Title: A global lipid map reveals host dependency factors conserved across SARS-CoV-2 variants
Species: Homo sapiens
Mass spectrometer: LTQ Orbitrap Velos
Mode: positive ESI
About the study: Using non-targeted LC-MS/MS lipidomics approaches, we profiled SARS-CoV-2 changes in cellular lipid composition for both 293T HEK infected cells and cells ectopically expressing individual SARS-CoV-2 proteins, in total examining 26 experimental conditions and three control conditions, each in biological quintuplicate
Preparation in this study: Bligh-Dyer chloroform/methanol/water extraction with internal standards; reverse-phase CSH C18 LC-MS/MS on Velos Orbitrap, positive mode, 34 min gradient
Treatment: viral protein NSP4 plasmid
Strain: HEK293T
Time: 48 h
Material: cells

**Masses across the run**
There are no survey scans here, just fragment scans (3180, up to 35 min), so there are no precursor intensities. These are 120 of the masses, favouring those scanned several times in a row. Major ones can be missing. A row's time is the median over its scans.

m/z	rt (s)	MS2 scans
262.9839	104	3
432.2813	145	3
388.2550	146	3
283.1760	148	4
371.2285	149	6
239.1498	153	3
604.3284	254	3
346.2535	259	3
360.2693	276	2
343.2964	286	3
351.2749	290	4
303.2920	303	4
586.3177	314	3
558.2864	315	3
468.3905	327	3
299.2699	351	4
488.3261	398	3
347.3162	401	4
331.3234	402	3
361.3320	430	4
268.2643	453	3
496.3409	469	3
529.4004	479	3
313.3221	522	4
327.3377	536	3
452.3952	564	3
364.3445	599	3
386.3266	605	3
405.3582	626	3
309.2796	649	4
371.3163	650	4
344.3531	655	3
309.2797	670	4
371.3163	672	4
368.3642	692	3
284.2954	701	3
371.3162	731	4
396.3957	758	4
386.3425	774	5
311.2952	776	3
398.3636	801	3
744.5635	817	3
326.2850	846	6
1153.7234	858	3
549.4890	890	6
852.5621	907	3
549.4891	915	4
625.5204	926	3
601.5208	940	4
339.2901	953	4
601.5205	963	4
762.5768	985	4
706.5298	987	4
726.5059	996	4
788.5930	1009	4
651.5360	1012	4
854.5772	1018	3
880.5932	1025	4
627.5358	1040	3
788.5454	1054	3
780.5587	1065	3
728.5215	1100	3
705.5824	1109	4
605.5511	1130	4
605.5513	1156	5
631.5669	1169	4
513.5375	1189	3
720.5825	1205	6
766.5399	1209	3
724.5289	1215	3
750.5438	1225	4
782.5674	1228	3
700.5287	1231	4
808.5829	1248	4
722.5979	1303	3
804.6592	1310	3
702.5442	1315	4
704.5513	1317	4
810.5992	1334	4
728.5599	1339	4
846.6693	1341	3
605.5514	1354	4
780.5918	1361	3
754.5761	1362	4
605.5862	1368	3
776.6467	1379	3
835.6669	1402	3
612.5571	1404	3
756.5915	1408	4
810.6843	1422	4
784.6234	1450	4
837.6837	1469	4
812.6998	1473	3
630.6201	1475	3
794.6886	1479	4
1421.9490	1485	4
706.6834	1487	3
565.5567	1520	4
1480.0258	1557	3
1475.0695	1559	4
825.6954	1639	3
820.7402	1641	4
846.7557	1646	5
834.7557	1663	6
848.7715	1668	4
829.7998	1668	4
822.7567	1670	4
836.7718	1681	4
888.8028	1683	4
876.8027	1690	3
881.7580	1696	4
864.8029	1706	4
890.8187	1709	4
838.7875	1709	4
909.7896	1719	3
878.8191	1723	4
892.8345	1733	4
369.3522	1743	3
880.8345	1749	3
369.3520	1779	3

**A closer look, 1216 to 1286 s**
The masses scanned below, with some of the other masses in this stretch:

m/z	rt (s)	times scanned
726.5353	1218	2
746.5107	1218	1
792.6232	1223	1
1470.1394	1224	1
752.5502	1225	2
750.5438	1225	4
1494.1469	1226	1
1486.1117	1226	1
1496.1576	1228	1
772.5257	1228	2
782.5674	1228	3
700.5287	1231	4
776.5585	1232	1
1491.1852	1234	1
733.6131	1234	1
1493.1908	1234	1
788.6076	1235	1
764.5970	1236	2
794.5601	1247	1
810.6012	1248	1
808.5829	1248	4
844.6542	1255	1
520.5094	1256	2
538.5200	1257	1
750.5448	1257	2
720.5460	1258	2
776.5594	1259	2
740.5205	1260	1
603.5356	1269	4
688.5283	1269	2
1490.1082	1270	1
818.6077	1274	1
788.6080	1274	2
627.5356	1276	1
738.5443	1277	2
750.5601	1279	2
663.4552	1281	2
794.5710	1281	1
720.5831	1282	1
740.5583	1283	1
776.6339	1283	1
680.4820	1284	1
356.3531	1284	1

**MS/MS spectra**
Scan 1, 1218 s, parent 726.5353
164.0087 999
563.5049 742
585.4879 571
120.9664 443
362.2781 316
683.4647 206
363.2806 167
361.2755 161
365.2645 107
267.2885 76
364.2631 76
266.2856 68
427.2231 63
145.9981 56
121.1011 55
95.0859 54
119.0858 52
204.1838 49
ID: Ion formula C41H75NO7P+; adduct and structure open. The selected precursor is its M+2 isotope peak.

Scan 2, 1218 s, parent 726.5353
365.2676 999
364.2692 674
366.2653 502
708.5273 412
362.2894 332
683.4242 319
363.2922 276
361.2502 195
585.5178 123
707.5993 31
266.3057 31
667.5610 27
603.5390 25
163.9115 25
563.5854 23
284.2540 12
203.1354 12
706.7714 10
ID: Tentative composition C41H75NO7P+. The selected precursor is its M+2 isotope peak.

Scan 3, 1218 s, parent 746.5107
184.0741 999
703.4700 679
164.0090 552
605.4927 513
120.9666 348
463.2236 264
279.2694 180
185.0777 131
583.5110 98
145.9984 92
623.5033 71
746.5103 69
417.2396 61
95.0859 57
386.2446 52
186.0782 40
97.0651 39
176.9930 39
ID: Tentative composition C41H74NNaO7P+. Estimated probability 0.72. Likely class: Glycerophospholipids.
Assigned peaks:
  95.0859 C7H11+
  145.9984 C2H6NNaO3P+
  164.0090 C2H8NNaO4P+
  279.2694 C19H35O+
  386.2446 C18H38NNaO4P+
  463.2236 C23H37NaO6P+
  583.5110 C39H67O3+
  703.4700 C39H69NaO7P+ loss of C2H5N
  746.5103 C41H74NNaO7P+ precursor

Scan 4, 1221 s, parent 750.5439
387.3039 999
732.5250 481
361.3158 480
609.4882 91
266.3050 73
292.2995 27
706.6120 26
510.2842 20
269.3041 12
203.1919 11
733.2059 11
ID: Tentative composition C43H77NO7P+. Estimated probability 0.84. Likely class: Glycerophospholipids. A better scan would help confirm this.
Assigned peaks:
  387.3039 C22H44O3P+

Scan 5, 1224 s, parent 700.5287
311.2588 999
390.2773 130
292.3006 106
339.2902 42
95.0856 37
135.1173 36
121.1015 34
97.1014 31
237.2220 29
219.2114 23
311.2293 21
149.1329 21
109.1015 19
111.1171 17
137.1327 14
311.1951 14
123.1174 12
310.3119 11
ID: Probably PE O-34:3, C39H74NO7P, as [M+H]+. Estimated probability 0.88.
Assigned peaks:
  292.3006 C20H38N+
  311.2588 C19H35O3+
  339.2902 C21H39O3+
  390.2773 C20H41NO4P+

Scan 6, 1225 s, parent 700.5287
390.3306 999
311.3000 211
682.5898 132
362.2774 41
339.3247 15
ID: Ion formula C39H75NO7P+; adduct and structure open. A better scan would help confirm this.

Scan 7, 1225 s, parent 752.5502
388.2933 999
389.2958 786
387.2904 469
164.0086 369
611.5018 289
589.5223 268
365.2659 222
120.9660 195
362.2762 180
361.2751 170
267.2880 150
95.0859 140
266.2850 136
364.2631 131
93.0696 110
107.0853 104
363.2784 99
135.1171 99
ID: By mass alone: 135.1171 C10H15+, 107.0853 C8H11+, 95.0859 C7H11+, 93.0696 C7H9+.

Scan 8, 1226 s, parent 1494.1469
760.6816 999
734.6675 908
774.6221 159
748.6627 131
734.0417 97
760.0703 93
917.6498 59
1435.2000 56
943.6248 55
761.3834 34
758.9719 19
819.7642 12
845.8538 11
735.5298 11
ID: Tentative composition C80H164N2NaO16P2+. Another ion of the same compound would help confirm this. Some main peaks are unassigned, so the spectrum may be mixed.

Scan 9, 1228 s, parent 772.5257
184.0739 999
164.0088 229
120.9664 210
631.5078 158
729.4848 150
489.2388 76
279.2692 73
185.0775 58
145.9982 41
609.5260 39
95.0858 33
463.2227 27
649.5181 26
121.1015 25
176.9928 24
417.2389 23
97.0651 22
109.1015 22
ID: Tentative composition C43H76NNaO7P+. Estimated probability 0.76. Likely class: Glycerophospholipids.
Assigned peaks:
  145.9982 C2H6NNaO3P+
  164.0088 C2H8NNaO4P+
  279.2692 C19H35O+
  489.2388 C25H39NaO6P+
  729.4848 C41H71NaO7P+ loss of C2H5N

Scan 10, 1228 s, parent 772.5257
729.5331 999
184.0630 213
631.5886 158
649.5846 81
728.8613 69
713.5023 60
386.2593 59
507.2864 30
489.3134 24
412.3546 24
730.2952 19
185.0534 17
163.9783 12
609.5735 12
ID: Tentative composition C43H76NNaO7P+. A better scan would help confirm this. Some main peaks are unassigned, so the spectrum may be mixed.

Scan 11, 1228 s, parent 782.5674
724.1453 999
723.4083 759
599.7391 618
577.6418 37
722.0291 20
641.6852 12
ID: Ion formula C42H82NNaO8P+; adduct and structure open. A better scan would help confirm this. Some main peaks are unassigned, so the spectrum may be mixed.

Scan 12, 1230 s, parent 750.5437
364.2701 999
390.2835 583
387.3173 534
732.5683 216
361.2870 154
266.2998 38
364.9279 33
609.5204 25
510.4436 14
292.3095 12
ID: Tentative composition C43H77NO7P+. A better scan would help confirm this.

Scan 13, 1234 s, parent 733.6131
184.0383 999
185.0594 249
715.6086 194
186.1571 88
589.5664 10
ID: Tentative composition C41H84N2O6P+. The selected precursor is its M+2 isotope peak. Estimated probability 0.74.

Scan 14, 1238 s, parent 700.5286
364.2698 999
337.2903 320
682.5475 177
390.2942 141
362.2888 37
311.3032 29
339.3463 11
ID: Ion formula C39H75NO7P+; adduct and structure open. A better scan would help confirm this.

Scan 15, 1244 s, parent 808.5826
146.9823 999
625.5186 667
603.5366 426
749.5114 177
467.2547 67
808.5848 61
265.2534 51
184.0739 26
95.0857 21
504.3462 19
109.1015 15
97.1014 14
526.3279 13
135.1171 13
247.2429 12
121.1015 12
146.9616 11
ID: Tentative composition C44H84NNaO8P+. Estimated probability 0.75. Likely class: Glycerophospholipids. A better scan would help confirm this.
Assigned peaks:
  146.9823 C2H5NaO4P+
  265.2534 C18H33O+
  467.2547 C23H41NaO6P+
  603.5366 C39H71O4+
  749.5114 C41H75NaO8P+ loss of C3H9N
  808.5848 C44H84NNaO8P+ precursor

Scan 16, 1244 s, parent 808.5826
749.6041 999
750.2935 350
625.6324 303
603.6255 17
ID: Tentative composition C44H84NNaO8P+. A better scan would help confirm this. Some main peaks are unassigned, so the spectrum may be mixed.

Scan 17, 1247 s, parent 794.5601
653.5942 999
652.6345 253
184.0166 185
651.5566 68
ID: Tentative composition C45H79NO8P+. The selected precursor is its M+2 isotope peak.

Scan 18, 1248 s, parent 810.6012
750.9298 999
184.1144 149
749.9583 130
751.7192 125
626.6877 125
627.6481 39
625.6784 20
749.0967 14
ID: Tentative composition C46H85NO8P+. A better scan would help confirm this. Some main peaks are unassigned, so the spectrum may be mixed.

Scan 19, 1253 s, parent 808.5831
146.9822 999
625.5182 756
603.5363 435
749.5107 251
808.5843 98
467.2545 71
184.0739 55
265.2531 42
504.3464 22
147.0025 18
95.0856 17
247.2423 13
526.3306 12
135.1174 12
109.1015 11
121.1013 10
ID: Likely formula C44H84NO8P ([M+Na]+, ion C44H84NNaO8P+). Estimated probability 0.70. Likely class: Glycerophospholipids.
Assigned peaks:
  146.9822 C2H5NaO4P+
  265.2531 C18H33O+
  467.2545 C23H41NaO6P+
  603.5363 C39H71O4+
  749.5107 C41H75NaO8P+ loss of C3H9N
  808.5843 C44H84NNaO8P+ precursor

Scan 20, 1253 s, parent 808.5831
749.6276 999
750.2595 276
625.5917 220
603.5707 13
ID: Tentative composition C44H84NNaO8P+. A better scan would help confirm this. Some main peaks are unassigned, so the spectrum may be mixed.

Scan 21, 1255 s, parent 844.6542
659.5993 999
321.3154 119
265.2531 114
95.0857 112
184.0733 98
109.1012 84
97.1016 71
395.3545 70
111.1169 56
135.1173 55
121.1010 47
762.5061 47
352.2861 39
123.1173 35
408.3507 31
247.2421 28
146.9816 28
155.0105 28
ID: By mass alone: 135.1173 C10H15+, 111.1169 C8H15+, 109.1012 C8H13+, 97.1016 C7H13+, 95.0857 C7H11+.

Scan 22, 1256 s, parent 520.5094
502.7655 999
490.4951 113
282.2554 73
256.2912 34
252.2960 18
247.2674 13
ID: Reads as inorganic or metal-containing ion. A better scan would help confirm this. Estimated probability 0.78.

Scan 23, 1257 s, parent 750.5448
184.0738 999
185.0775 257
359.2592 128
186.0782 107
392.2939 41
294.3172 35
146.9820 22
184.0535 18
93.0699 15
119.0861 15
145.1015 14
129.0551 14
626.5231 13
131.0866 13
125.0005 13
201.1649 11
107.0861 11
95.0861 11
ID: Tentative composition C43H77NO7P+. Estimated probability 0.82. Likely class: Glycerophospholipids.
Assigned peaks:
  184.0738 C5H15NO4P+
  359.2592 C23H35O3+
  392.2939 C20H43NO4P+

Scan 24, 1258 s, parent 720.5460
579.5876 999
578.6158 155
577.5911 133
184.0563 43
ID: Tentative composition C39H77NO8P+. The selected precursor is its M+2 isotope peak.

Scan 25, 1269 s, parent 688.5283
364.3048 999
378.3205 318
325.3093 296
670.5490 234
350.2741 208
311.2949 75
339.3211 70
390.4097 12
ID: Ion formula C38H75NO7P+; adduct and structure open. A better scan would help confirm this.

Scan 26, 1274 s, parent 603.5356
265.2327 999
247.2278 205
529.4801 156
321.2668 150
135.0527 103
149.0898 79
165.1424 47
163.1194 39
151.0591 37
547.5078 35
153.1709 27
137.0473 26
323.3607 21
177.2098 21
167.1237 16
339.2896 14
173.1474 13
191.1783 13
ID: Ion formula C39H71O4+; adduct and structure open. A better scan would help confirm this. Some main peaks are unassigned, so the spectrum may be mixed.

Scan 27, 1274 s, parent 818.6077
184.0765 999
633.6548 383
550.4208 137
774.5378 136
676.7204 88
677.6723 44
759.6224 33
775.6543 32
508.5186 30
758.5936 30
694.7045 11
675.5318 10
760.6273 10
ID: Likely formula C48H84NO7P ([M+H]+, ion C48H85NO7P+). Estimated probability 0.81. Likely class: Glycerophospholipids.
Assigned peaks:
  184.0765 C12H10NO+

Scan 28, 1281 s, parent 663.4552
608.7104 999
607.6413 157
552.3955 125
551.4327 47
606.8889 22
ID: Ion formula C42H64O4P+; adduct and structure open. A better scan would help confirm this. Some main peaks are unassigned, so the spectrum may be mixed.

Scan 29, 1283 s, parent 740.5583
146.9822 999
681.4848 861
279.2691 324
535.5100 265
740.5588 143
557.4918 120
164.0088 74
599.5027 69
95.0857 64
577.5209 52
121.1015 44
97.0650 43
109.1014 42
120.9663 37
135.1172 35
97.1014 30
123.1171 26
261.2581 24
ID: Likely formula C40H80NO7P ([M+Na]+, ion C40H80NNaO7P+). Estimated probability 0.88. Likely class: Glycerophospholipids.
Assigned peaks:
  95.0857 C7H11+
  97.0650 C6H9O+
  109.1014 C8H13+
  121.1015 C9H13+
  146.9822 C2H5NaO4P+
  164.0088 C2H8NNaO4P+
  279.2691 C19H35O+
  535.5100 C35H67O3+
  557.4918 C35H66NaO3+
  577.5209 C37H69O4+
  681.4848 C37H71NaO7P+ loss of C3H9N
  740.5588 C40H80NNaO7P+ precursor

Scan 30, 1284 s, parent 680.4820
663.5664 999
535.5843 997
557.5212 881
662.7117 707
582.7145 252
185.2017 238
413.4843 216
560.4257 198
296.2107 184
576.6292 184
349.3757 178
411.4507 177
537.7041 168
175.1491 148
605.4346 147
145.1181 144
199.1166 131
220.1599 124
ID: Tentative composition C42H67NO4P+. Another ion of the same compound would help confirm this. Some main peaks are unassigned, so the spectrum may be mixed.

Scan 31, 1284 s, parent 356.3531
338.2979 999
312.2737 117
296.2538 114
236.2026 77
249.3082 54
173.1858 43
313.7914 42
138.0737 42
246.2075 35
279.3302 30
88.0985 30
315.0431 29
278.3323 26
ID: Tentative composition C22H46NO2+. Some main peaks are unassigned, so the spectrum may be mixed.

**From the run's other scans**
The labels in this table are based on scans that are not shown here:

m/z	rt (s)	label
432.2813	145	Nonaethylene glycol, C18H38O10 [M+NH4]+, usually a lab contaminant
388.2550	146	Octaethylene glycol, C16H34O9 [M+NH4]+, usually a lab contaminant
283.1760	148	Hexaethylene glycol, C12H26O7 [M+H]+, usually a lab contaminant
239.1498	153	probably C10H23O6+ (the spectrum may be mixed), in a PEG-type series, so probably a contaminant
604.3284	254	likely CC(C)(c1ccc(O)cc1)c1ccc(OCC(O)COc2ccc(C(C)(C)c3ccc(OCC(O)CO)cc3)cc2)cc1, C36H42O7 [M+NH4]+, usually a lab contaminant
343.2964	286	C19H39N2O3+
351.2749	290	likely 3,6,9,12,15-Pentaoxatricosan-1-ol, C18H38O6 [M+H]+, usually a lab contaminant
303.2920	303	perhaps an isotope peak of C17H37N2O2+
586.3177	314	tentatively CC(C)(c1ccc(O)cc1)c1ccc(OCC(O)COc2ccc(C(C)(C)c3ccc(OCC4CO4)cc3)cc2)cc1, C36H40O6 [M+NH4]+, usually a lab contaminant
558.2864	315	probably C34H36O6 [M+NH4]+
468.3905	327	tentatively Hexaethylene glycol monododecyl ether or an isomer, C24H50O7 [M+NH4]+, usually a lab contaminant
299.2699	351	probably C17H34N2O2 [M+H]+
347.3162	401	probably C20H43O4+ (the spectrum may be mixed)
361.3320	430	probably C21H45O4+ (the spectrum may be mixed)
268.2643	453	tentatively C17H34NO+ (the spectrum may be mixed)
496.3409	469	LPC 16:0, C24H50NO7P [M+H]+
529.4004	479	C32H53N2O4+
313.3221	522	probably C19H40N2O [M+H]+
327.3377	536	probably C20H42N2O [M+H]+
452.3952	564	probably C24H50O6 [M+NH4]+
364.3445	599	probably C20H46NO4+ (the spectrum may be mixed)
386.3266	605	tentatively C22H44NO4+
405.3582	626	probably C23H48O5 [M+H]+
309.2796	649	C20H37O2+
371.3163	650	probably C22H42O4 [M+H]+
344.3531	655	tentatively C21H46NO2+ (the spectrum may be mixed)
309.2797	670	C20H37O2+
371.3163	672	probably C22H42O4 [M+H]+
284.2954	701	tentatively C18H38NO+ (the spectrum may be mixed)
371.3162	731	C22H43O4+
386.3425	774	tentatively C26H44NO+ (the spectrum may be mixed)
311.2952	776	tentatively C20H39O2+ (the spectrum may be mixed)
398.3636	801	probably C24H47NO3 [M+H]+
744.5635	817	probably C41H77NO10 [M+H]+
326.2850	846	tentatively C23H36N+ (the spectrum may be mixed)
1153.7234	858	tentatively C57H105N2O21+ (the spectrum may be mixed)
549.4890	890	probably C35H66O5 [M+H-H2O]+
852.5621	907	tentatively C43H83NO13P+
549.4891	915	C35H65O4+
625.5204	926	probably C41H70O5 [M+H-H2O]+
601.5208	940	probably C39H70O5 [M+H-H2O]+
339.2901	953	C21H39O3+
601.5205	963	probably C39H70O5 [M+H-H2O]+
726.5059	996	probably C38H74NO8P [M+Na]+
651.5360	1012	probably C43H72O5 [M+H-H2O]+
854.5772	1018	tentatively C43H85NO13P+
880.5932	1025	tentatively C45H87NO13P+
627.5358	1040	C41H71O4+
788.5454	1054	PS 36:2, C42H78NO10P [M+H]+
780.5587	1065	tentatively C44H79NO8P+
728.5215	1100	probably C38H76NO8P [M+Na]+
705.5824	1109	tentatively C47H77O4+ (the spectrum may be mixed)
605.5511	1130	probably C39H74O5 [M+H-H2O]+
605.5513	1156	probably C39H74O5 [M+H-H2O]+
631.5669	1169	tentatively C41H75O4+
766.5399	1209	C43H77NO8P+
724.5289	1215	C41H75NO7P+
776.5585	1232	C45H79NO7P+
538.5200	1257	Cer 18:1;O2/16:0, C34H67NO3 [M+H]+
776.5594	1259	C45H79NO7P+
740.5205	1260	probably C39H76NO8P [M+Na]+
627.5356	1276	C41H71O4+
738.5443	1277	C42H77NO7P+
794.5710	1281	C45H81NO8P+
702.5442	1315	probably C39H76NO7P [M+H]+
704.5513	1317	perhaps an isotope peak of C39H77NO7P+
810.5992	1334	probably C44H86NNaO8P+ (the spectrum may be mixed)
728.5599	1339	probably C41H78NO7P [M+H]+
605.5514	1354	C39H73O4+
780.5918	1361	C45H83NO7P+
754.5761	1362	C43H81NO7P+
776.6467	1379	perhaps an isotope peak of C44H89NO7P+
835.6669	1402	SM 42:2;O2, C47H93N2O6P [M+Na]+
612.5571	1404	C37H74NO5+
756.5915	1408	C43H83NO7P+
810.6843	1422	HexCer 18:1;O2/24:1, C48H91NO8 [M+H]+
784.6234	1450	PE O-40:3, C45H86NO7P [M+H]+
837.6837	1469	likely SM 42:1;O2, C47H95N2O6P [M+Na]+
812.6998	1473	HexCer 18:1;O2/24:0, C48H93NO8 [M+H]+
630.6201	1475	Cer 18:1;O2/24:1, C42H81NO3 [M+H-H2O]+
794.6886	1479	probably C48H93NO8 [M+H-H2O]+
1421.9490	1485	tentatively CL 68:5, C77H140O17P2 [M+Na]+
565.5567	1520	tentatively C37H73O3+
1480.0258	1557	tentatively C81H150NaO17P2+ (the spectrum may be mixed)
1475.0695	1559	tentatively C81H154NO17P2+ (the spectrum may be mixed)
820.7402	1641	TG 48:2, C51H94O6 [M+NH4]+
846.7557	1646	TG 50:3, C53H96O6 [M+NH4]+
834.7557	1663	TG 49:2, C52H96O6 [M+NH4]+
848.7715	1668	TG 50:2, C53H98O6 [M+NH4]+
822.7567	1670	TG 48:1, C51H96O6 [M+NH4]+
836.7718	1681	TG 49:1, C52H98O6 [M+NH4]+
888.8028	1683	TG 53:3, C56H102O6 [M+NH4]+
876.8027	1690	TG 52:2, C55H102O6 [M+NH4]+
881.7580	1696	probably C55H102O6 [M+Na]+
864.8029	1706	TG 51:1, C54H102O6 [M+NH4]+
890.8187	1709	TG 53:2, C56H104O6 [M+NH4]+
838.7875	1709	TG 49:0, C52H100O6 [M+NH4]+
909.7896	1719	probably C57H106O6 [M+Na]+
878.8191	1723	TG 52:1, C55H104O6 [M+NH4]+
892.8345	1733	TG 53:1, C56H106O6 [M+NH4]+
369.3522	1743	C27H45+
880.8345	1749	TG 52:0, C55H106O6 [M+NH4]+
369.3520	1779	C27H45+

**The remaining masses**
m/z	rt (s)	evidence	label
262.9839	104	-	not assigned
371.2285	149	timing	probably [M+H]+ of the molecule that gives 388.2550 (Octaethylene glycol), usually a lab contaminant
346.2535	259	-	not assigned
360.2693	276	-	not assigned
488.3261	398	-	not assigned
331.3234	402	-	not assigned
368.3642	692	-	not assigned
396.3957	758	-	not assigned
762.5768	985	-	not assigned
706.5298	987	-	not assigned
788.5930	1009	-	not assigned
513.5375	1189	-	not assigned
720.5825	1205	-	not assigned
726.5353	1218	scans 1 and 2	perhaps an isotope peak of C41H75NO7P+
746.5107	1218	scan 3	tentatively C41H74NNaO7P+
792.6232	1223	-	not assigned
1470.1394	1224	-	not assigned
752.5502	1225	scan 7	not assigned
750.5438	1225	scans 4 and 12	tentatively C43H77NO7P+
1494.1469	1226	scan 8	tentatively C80H164N2NaO16P2+ (the spectrum may be mixed)
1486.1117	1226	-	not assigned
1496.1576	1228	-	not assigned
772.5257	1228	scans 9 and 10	tentatively C43H76NNaO7P+
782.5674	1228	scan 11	probably C42H82NNaO8P+ (the spectrum may be mixed)
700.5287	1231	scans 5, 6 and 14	likely PE O-34:3, C39H74NO7P [M+H]+
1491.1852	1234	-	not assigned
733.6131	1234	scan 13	perhaps an isotope peak of C41H84N2O6P+
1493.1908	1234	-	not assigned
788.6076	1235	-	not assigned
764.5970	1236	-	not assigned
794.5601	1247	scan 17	perhaps an isotope peak of C45H79NO8P+
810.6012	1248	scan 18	tentatively C46H85NO8P+ (the spectrum may be mixed)
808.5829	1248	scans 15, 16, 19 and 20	probably C44H84NO8P [M+Na]+
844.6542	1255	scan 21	not assigned
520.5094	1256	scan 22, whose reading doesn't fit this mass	not assigned
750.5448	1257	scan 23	tentatively C43H77NO7P+
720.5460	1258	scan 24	perhaps an isotope peak of C39H77NO8P+
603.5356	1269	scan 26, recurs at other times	probably C39H71O4+ (the spectrum may be mixed) (perhaps background, or a peak's tail)
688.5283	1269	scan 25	probably C38H75NO7P+
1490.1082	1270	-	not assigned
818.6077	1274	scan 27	probably C48H84NO7P [M+H]+
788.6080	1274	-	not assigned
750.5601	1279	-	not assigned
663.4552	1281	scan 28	probably C42H64O4P+ (the spectrum may be mixed)
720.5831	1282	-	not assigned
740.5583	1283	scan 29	probably C40H80NO7P [M+Na]+
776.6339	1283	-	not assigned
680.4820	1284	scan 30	tentatively C42H67NO4P+ (the spectrum may be mixed)
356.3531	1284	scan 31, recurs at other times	tentatively C22H46NO2+ (the spectrum may be mixed) (perhaps background, or a peak's tail)
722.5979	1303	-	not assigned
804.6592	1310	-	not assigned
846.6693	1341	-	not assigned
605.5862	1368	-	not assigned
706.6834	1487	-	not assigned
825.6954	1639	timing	probably [M+Na]+ of the molecule that gives 820.7402 (TG 48:2)
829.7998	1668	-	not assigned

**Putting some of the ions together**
- At 146 s, 2 masses probably come from one molecule, Octaethylene glycol (C16H34O9), usually a lab contaminant: 388.2550 [M+NH4]+ and 371.2285 [M+H]+.
- At 1641 s, 2 masses probably come from one molecule, TG 48:2 (C51H94O6): 820.7402 [M+NH4]+ and 825.6954 [M+Na]+.